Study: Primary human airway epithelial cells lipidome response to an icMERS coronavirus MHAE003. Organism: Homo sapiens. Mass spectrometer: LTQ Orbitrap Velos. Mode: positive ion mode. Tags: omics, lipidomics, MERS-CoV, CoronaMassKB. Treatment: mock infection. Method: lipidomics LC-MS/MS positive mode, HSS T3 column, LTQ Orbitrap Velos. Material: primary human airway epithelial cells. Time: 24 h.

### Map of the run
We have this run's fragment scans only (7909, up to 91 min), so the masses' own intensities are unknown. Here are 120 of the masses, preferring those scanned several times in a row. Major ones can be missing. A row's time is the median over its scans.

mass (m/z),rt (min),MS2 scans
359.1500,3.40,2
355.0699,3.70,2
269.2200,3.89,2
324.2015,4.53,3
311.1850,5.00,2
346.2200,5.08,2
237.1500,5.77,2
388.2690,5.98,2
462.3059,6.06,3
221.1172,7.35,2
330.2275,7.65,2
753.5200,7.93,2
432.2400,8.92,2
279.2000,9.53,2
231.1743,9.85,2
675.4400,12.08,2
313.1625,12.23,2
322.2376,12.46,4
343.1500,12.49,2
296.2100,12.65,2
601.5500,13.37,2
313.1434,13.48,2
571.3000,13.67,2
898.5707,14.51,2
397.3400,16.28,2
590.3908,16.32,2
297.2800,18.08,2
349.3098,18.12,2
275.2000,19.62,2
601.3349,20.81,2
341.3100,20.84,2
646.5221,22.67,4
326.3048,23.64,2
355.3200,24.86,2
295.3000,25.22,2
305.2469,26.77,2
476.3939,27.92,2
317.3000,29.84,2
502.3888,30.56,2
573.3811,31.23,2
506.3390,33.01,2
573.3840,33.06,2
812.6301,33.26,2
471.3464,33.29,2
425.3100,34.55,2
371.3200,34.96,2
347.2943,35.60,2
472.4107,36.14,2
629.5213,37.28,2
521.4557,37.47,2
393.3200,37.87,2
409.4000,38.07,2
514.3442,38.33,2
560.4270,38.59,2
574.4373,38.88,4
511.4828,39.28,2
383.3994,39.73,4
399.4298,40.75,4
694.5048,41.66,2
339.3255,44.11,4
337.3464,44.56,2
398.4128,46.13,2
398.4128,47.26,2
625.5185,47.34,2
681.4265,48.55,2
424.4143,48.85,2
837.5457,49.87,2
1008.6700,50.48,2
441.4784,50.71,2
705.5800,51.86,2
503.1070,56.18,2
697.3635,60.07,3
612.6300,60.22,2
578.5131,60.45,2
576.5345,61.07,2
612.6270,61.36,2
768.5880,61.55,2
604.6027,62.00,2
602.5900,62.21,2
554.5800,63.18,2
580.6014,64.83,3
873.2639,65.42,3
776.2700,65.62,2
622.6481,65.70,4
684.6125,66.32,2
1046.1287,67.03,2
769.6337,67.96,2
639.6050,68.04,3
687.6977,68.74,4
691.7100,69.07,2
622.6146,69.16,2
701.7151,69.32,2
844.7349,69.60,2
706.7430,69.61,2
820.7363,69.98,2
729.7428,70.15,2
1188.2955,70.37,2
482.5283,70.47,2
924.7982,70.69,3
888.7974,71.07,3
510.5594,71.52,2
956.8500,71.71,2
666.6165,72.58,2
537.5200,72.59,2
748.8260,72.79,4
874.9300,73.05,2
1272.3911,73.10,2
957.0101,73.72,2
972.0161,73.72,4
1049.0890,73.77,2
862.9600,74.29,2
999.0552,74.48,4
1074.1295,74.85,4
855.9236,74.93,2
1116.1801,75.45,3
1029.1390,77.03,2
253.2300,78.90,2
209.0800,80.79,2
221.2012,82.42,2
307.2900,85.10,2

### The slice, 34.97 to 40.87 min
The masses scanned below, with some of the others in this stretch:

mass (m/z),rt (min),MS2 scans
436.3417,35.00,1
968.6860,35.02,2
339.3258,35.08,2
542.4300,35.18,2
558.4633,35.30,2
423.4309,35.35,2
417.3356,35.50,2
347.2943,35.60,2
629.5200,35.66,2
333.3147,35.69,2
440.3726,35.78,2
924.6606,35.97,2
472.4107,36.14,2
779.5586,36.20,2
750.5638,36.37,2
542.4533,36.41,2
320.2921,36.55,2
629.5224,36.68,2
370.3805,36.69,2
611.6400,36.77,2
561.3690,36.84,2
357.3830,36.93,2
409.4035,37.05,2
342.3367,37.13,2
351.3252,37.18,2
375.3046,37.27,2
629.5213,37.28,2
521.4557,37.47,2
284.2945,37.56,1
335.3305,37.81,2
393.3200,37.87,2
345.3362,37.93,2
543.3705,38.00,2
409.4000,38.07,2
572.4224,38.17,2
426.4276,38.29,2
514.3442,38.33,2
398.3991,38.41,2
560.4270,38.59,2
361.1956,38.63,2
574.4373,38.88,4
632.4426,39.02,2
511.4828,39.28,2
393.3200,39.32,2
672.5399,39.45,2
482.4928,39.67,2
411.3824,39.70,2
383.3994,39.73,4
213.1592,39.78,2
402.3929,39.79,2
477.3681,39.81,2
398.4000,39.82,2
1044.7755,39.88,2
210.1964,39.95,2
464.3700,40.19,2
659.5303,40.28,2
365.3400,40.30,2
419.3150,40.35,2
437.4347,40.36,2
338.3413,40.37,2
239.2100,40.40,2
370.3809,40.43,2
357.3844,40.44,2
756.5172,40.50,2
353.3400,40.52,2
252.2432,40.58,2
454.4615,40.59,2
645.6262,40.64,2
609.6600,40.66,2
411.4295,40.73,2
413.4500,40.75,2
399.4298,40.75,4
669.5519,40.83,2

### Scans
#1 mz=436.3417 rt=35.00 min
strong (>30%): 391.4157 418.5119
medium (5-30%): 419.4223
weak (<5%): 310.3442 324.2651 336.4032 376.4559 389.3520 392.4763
Best ion formula, uncertain: C26H46NO4+. This scan alone may not settle the call. Some main peaks are unassigned, so the spectrum may be mixed.

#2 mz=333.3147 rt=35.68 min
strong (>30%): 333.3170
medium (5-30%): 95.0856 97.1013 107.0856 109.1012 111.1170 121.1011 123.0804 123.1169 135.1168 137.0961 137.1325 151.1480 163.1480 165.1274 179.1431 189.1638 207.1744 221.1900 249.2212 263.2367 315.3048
The ion is C23H41O+.
Peak assignments: 95.0856 C7H11+; 97.1013 C7H13+; 107.0856 C8H11+; 109.1012 C8H13+; 111.1170 C8H15+; 121.1011 C9H13+; 123.0804 C8H11O+; 123.1169 C9H15+; 135.1168 C10H15+; 137.0961 C9H13O+; 137.1325 C10H17+; 151.1480 C11H19+; 163.1480 C12H19+; 165.1274 C11H17O+; 179.1431 C12H19O+; 189.1638 C14H21+; 207.1744 C14H23O+; 221.1900 C15H25O+; 249.2212 C17H29O+ loss of C6H12; 263.2367 C18H31O+ loss of C5H10; 315.3048 C23H39+ loss of H2O; 333.3170 C23H41O+ (precursor)

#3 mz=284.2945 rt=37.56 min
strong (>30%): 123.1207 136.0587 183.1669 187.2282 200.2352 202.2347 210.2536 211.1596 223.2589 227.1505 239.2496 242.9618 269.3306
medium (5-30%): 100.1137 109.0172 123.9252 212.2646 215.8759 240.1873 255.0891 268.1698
Best ion formula, uncertain: C18H38NO+. Some main peaks are unassigned, so the spectrum may be mixed.

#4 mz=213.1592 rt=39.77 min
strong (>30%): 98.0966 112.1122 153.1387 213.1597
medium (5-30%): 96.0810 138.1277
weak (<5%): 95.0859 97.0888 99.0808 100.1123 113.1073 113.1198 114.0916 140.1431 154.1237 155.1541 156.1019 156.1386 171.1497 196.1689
C11H21N2O2+; most likely C11H20N2O2 as [M+H]+. No structure assigned.
Peak assignments: 96.0810 C6H10N+; 98.0966 C6H12N+; 112.1122 C7H14N+; 138.1277 C9H16N+ loss of C2H5NO2; 153.1387 C9H17N2+ loss of C2H4O2; 213.1597 C11H21N2O2+ (precursor)

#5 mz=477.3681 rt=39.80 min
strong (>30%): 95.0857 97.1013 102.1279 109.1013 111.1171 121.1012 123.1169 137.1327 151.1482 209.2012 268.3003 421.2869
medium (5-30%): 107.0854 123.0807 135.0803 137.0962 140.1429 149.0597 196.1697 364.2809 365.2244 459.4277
Fragments with one fitting formula: 151.1482 C11H19+, 140.1429 C9H18N+, 137.1327 C10H17+, 123.1169 C9H15+, 121.1012 C9H13+, 111.1171 C8H15+, 109.1013 C8H13+, 107.0854 C8H11+, 102.1279 C6H16N+, 97.1013 C7H13+, 95.0857 C7H11+. No formula scored well. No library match.

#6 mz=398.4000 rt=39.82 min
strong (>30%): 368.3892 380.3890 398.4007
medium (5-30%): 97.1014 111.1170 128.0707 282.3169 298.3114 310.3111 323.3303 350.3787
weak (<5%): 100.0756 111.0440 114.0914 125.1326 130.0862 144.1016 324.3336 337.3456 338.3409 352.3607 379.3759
Best ion formula, uncertain: C25H52NO2+.
Peak assignments: 97.1014 C7H13+; 111.1170 C8H15+; 125.1326 C9H17+; 282.3169 C19H40N+; 298.3114 C19H40NO+; 310.3111 C20H40NO+ loss of C5H12O; 323.3303 C22H43O+ loss of C3H9NO; 338.3409 C22H44NO+ loss of C3H8O; 350.3787 C24H48N+ loss of CH4O2; 368.3892 C24H50NO+ loss of CH2O; 380.3890 C25H50NO+ loss of H2O; 398.4007 C25H52NO2+ (precursor)

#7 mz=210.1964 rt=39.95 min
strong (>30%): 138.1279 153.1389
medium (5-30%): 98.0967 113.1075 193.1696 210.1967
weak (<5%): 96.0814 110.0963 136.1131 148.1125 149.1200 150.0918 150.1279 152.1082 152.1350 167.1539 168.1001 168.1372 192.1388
C12H24N3+; most likely C12H23N3 as [M+H]+. No structure assigned.
Peak assignments: 98.0967 C6H12N+; 113.1075 C6H13N2+ loss of C6H11N; 138.1279 C9H16N+ loss of C3H8N2; 153.1389 C9H17N2+ loss of C3H7N; 193.1696 C12H21N2+ loss of NH3; 210.1967 C12H24N3+ (precursor)

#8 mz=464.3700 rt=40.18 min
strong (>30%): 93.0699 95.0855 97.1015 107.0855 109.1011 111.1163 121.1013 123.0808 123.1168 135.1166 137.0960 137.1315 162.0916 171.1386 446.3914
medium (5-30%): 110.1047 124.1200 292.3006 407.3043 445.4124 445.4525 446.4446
Fragments with one fitting formula: 171.1386 C10H19O2+, 135.1166 C10H15+, 123.1168 C9H15+, 121.1013 C9H13+, 111.1163 C8H15+, 109.1011 C8H13+, 107.0855 C8H11+, 97.1015 C7H13+, 95.0855 C7H11+, 93.0699 C7H9+. Candidate ion formulas, none certain: C28H50NO4+ 0.28. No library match.

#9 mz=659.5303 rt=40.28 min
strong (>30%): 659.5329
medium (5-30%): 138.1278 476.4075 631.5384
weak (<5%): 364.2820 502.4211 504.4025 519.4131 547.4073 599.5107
Likely inorganic or metal-containing ion. This scan alone may not settle the call.

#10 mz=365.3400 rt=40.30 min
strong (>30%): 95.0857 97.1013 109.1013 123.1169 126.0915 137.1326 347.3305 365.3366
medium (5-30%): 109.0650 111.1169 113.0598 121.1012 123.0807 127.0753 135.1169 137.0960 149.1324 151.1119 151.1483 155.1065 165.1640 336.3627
C24H45O2+; most likely C24H44O2 as [M+H]+. No structure assigned.
Peak assignments: 95.0857 C7H11+; 97.1013 C7H13+; 109.0650 C7H9O+; 109.1013 C8H13+; 111.1169 C8H15+; 113.0598 C6H9O2+; 121.1012 C9H13+; 123.0807 C8H11O+; 123.1169 C9H15+; 127.0753 C7H11O2+; 135.1169 C10H15+; 137.0960 C9H13O+; 137.1326 C10H17+; 149.1324 C11H17+; 151.1119 C10H15O+; 151.1483 C11H19+; 155.1065 C9H15O2+; 165.1640 C12H21+; 347.3305 C24H43O+ loss of H2O

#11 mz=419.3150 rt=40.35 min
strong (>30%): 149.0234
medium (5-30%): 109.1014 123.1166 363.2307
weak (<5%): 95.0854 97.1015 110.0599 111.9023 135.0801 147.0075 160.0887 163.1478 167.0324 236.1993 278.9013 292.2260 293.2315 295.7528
C26H43O4+; most likely C26H42O4 as [M+H]+. No structure assigned. Likely class: Benzene and substituted derivatives.
Peak assignments: 97.1015 C7H13+; 109.1014 C8H13+; 123.1166 C9H15+; 149.0234 C8H5O3+

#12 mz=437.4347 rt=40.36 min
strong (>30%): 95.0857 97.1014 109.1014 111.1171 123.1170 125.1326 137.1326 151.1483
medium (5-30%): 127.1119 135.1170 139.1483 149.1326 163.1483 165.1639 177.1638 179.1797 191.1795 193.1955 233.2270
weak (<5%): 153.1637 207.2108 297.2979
The ion is C29H57O2+.
Peak assignments: 95.0857 C7H11+; 97.1014 C7H13+; 109.1014 C8H13+; 111.1171 C8H15+; 123.1170 C9H15+; 125.1326 C9H17+; 127.1119 C8H15O+; 135.1170 C10H15+; 137.1326 C10H17+; 139.1483 C10H19+; 149.1326 C11H17+; 151.1483 C11H19+; 153.1637 C11H21+; 163.1483 C12H19+; 165.1639 C12H21+; 177.1638 C13H21+; 179.1797 C13H23+; 191.1795 C14H23+; 193.1955 C14H25+; 207.2108 C15H27+; 233.2270 C17H29+

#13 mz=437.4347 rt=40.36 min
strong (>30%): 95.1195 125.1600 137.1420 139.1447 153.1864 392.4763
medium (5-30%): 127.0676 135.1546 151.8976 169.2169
The ion is C29H57O2+. This scan alone may not settle the call. Some main peaks are unassigned, so the spectrum may be mixed.

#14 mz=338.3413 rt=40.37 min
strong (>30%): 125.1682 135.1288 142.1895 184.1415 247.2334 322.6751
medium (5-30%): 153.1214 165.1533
The ion is C22H44NO+. This scan alone may not settle the call. Some main peaks are unassigned, so the spectrum may be mixed.

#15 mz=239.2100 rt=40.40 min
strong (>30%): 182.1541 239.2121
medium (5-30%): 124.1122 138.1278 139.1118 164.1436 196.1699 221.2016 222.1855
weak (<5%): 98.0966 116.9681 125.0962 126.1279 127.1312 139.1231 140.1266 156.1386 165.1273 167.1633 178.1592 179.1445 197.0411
The ion is C14H27N2O+.
Peak assignments: 98.0966 C6H12N+; 124.1122 C8H14N+; 125.0962 C8H13O+; 126.1279 C8H16N+; 138.1278 C9H16N+; 139.1118 C9H15O+; 139.1231 C8H15N2+; 164.1436 C11H18N+ loss of C3H9NO; 178.1592 C12H20N+ loss of C2H7NO; 182.1541 C11H20NO+ loss of C3H7N; 196.1699 C12H22NO+ loss of C2H5N; 221.2016 C14H25N2+ loss of H2O; 222.1855 C14H24NO+ loss of NH3; 239.2121 C14H27N2O+ (precursor)

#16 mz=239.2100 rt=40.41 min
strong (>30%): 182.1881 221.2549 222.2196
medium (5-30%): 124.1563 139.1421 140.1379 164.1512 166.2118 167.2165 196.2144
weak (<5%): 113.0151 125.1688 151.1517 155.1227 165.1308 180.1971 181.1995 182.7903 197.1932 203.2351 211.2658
The ion is C14H27N2O+. This scan alone may not settle the call. Some main peaks are unassigned, so the spectrum may be mixed.

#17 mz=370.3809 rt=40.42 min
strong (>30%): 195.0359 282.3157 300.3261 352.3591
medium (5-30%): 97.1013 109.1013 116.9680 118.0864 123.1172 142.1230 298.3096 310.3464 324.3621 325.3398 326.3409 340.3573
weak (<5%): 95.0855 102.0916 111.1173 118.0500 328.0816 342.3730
Fragments with one fitting formula: 123.1172 C9H15+, 118.0864 C5H12NO2+, 109.1013 C8H13+, 97.1013 C7H13+. No formula scored well. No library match.

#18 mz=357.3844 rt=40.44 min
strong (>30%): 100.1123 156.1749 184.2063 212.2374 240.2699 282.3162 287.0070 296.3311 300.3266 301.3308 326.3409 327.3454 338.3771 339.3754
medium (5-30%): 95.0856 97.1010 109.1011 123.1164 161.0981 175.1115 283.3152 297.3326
Neutral losses: H2O to 339.3754. Fragments with one fitting formula: 156.1749 C10H22N+, 123.1164 C9H15+, 109.1011 C8H13+, 100.1123 C6H14N+, 97.1010 C7H13+, 95.0856 C7H11+. No formula scored well. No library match.

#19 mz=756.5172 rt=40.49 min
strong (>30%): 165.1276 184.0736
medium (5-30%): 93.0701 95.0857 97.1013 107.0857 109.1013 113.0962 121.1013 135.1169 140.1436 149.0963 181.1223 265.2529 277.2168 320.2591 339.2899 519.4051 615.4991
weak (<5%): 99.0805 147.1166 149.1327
The ion is C41H75NO9P+. Likely class: Glycerophospholipids.
Peak assignments: 93.0701 C7H9+; 95.0857 C7H11+; 97.1013 C7H13+; 99.0805 C6H11O+; 107.0857 C8H11+; 109.1013 C8H13+; 113.0962 C7H13O+; 121.1013 C9H13+; 135.1169 C10H15+; 140.1436 C9H18N+; 147.1166 C11H15+; 149.0963 C10H13O+; 149.1327 C11H17+; 165.1276 C11H17O+; 181.1223 C11H17O2+; 184.0736 C5H15NO4P+; 265.2529 C18H33O+; 277.2168 C18H29O2+; 320.2591 C20H34NO2+; 339.2899 C21H39O3+; 519.4051 C32H55O5+; 615.4991 C39H67O5+

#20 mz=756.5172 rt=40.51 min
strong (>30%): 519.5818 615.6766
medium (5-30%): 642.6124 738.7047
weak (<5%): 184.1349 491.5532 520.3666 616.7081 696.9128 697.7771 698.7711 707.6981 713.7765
The ion is C41H75NO9P+. This scan alone may not settle the call. Some main peaks are unassigned, so the spectrum may be mixed.

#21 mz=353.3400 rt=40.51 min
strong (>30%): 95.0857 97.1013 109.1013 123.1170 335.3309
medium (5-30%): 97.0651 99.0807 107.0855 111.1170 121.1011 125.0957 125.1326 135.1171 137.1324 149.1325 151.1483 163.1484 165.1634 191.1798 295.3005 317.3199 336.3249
C23H45O2+; most likely C23H44O2 as [M+H]+. No structure assigned.
Peak assignments: 95.0857 C7H11+; 97.0651 C6H9O+; 97.1013 C7H13+; 99.0807 C6H11O+; 107.0855 C8H11+; 109.1013 C8H13+; 111.1170 C8H15+; 121.1011 C9H13+; 123.1170 C9H15+; 125.0957 C8H13O+; 125.1326 C9H17+; 135.1171 C10H15+; 137.1324 C10H17+; 149.1325 C11H17+; 151.1483 C11H19+; 163.1484 C12H19+; 165.1634 C12H21+; 191.1798 C14H23+; 295.3005 C20H39O+ loss of C3H6O; 317.3199 C23H41+ loss of 2 H2O; 335.3309 C23H43O+ loss of H2O

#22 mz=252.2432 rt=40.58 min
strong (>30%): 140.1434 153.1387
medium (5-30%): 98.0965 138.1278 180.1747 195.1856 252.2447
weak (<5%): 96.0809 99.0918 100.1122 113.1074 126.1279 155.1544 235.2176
C15H30N3+; most likely C15H29N3 as [M+H]+. No structure assigned.
Peak assignments: 98.0965 C6H12N+; 138.1278 C9H16N+; 140.1434 C9H18N+; 153.1387 C9H17N2+ loss of C6H13N; 155.1544 C9H19N2+ loss of C6H11N; 180.1747 C12H22N+ loss of C3H8N2; 195.1856 C12H23N2+ loss of C3H7N; 252.2447 C15H30N3+ (precursor)

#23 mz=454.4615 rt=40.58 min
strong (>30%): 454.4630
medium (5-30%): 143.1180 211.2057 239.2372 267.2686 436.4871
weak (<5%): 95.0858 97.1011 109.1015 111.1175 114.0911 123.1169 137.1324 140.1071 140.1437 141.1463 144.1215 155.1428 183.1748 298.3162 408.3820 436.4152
Best ion formula, uncertain: C29H60NO2+. This scan alone may not settle the call.
Peak assignments: 95.0858 C7H11+; 97.1011 C7H13+; 109.1015 C8H13+; 111.1175 C8H15+; 114.0911 C6H12NO+; 123.1169 C9H15+; 137.1324 C10H17+; 140.1071 C8H14NO+; 140.1437 C9H18N+; 155.1428 C10H19O+; 183.1748 C12H23O+; 211.2057 C14H27O+; 239.2372 C16H31O+; 267.2686 C18H35O+; 454.4630 C29H60NO2+ (precursor)

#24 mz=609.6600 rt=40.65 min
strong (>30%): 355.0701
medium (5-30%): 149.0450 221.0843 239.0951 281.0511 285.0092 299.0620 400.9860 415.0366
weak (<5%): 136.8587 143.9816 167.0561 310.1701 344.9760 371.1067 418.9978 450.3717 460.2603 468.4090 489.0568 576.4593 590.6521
Likely siloxane background ion.

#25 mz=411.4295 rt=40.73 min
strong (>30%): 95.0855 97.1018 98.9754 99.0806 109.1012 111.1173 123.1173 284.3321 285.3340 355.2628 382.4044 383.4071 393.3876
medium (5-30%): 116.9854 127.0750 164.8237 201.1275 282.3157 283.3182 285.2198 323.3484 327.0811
Fragments with one fitting formula: 123.1173 C9H15+, 111.1173 C8H15+, 109.1012 C8H13+, 97.1018 C7H13+, 95.0855 C7H11+. No formula scored well. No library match.

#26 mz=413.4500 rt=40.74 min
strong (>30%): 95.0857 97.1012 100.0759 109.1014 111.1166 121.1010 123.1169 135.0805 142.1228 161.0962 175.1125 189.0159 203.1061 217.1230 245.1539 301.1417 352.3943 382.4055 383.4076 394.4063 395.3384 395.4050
Fragments with one fitting formula: 123.1169 C9H15+, 121.1010 C9H13+, 111.1166 C8H15+, 109.1014 C8H13+, 97.1012 C7H13+, 95.0857 C7H11+. No formula scored well. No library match.

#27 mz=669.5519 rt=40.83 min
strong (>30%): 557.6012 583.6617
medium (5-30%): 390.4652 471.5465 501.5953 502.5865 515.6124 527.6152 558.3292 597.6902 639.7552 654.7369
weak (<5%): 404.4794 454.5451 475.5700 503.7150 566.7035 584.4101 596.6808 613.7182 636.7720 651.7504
Likely inorganic or metal-containing ion. This scan alone may not settle the call.

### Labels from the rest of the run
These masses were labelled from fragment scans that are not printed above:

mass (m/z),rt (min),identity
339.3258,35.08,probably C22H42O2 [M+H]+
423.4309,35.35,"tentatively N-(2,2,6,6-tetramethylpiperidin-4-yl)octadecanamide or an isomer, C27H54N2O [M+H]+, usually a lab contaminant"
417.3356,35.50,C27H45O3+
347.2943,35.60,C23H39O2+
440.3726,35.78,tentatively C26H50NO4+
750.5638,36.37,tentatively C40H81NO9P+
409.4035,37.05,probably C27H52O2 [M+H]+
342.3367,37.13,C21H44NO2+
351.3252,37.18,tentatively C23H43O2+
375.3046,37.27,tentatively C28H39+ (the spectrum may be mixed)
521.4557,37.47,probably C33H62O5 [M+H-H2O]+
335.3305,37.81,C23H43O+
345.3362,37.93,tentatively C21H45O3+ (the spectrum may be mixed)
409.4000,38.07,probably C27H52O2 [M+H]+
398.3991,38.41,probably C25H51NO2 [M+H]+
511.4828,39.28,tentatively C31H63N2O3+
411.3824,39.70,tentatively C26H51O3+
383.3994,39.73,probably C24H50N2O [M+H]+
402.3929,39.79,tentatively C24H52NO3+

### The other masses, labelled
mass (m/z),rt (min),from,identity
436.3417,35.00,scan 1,tentatively C26H46NO4+ (the spectrum may be mixed)
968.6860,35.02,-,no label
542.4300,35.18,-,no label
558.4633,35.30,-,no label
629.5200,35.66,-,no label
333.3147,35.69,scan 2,C23H41O+
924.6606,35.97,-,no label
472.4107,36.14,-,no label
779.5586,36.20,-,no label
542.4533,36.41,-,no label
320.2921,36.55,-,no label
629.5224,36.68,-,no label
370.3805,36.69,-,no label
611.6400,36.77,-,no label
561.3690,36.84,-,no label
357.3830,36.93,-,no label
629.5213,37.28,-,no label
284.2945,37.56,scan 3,tentatively C18H38NO+ (the spectrum may be mixed)
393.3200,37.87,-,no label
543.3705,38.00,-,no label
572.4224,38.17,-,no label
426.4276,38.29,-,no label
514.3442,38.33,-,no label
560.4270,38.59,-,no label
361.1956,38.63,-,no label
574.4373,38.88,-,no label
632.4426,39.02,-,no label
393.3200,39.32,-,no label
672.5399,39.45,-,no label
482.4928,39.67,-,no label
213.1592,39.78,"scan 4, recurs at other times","probably C11H20N2O2 [M+H]+ (perhaps background, or a peak's tail)"
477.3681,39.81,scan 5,no label
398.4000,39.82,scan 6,tentatively C25H52NO2+
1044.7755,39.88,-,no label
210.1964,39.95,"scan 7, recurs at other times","probably C12H23N3 [M+H]+ (perhaps background, or a peak's tail)"
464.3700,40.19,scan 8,no label
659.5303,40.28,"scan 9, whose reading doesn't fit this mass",no label
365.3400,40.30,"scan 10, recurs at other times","probably C24H44O2 [M+H]+ (perhaps background, or a peak's tail)"
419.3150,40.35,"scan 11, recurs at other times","probably C26H42O4 [M+H]+ (perhaps background, or a peak's tail)"
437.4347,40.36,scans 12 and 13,C29H57O2+
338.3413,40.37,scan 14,probably C22H44NO+ (the spectrum may be mixed)
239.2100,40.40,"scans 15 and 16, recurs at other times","C14H27N2O+ (perhaps background, or a peak's tail)"
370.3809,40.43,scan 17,no label
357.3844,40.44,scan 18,no label
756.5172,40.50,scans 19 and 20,C41H75NO9P+
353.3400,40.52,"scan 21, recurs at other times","probably C23H44O2 [M+H]+ (perhaps background, or a peak's tail)"
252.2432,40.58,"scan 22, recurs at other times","probably C15H29N3 [M+H]+ (perhaps background, or a peak's tail)"
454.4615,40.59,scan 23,tentatively C29H60NO2+
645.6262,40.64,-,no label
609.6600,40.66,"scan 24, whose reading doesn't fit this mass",no label
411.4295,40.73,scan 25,no label
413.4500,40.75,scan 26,no label
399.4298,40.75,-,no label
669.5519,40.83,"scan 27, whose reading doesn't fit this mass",no label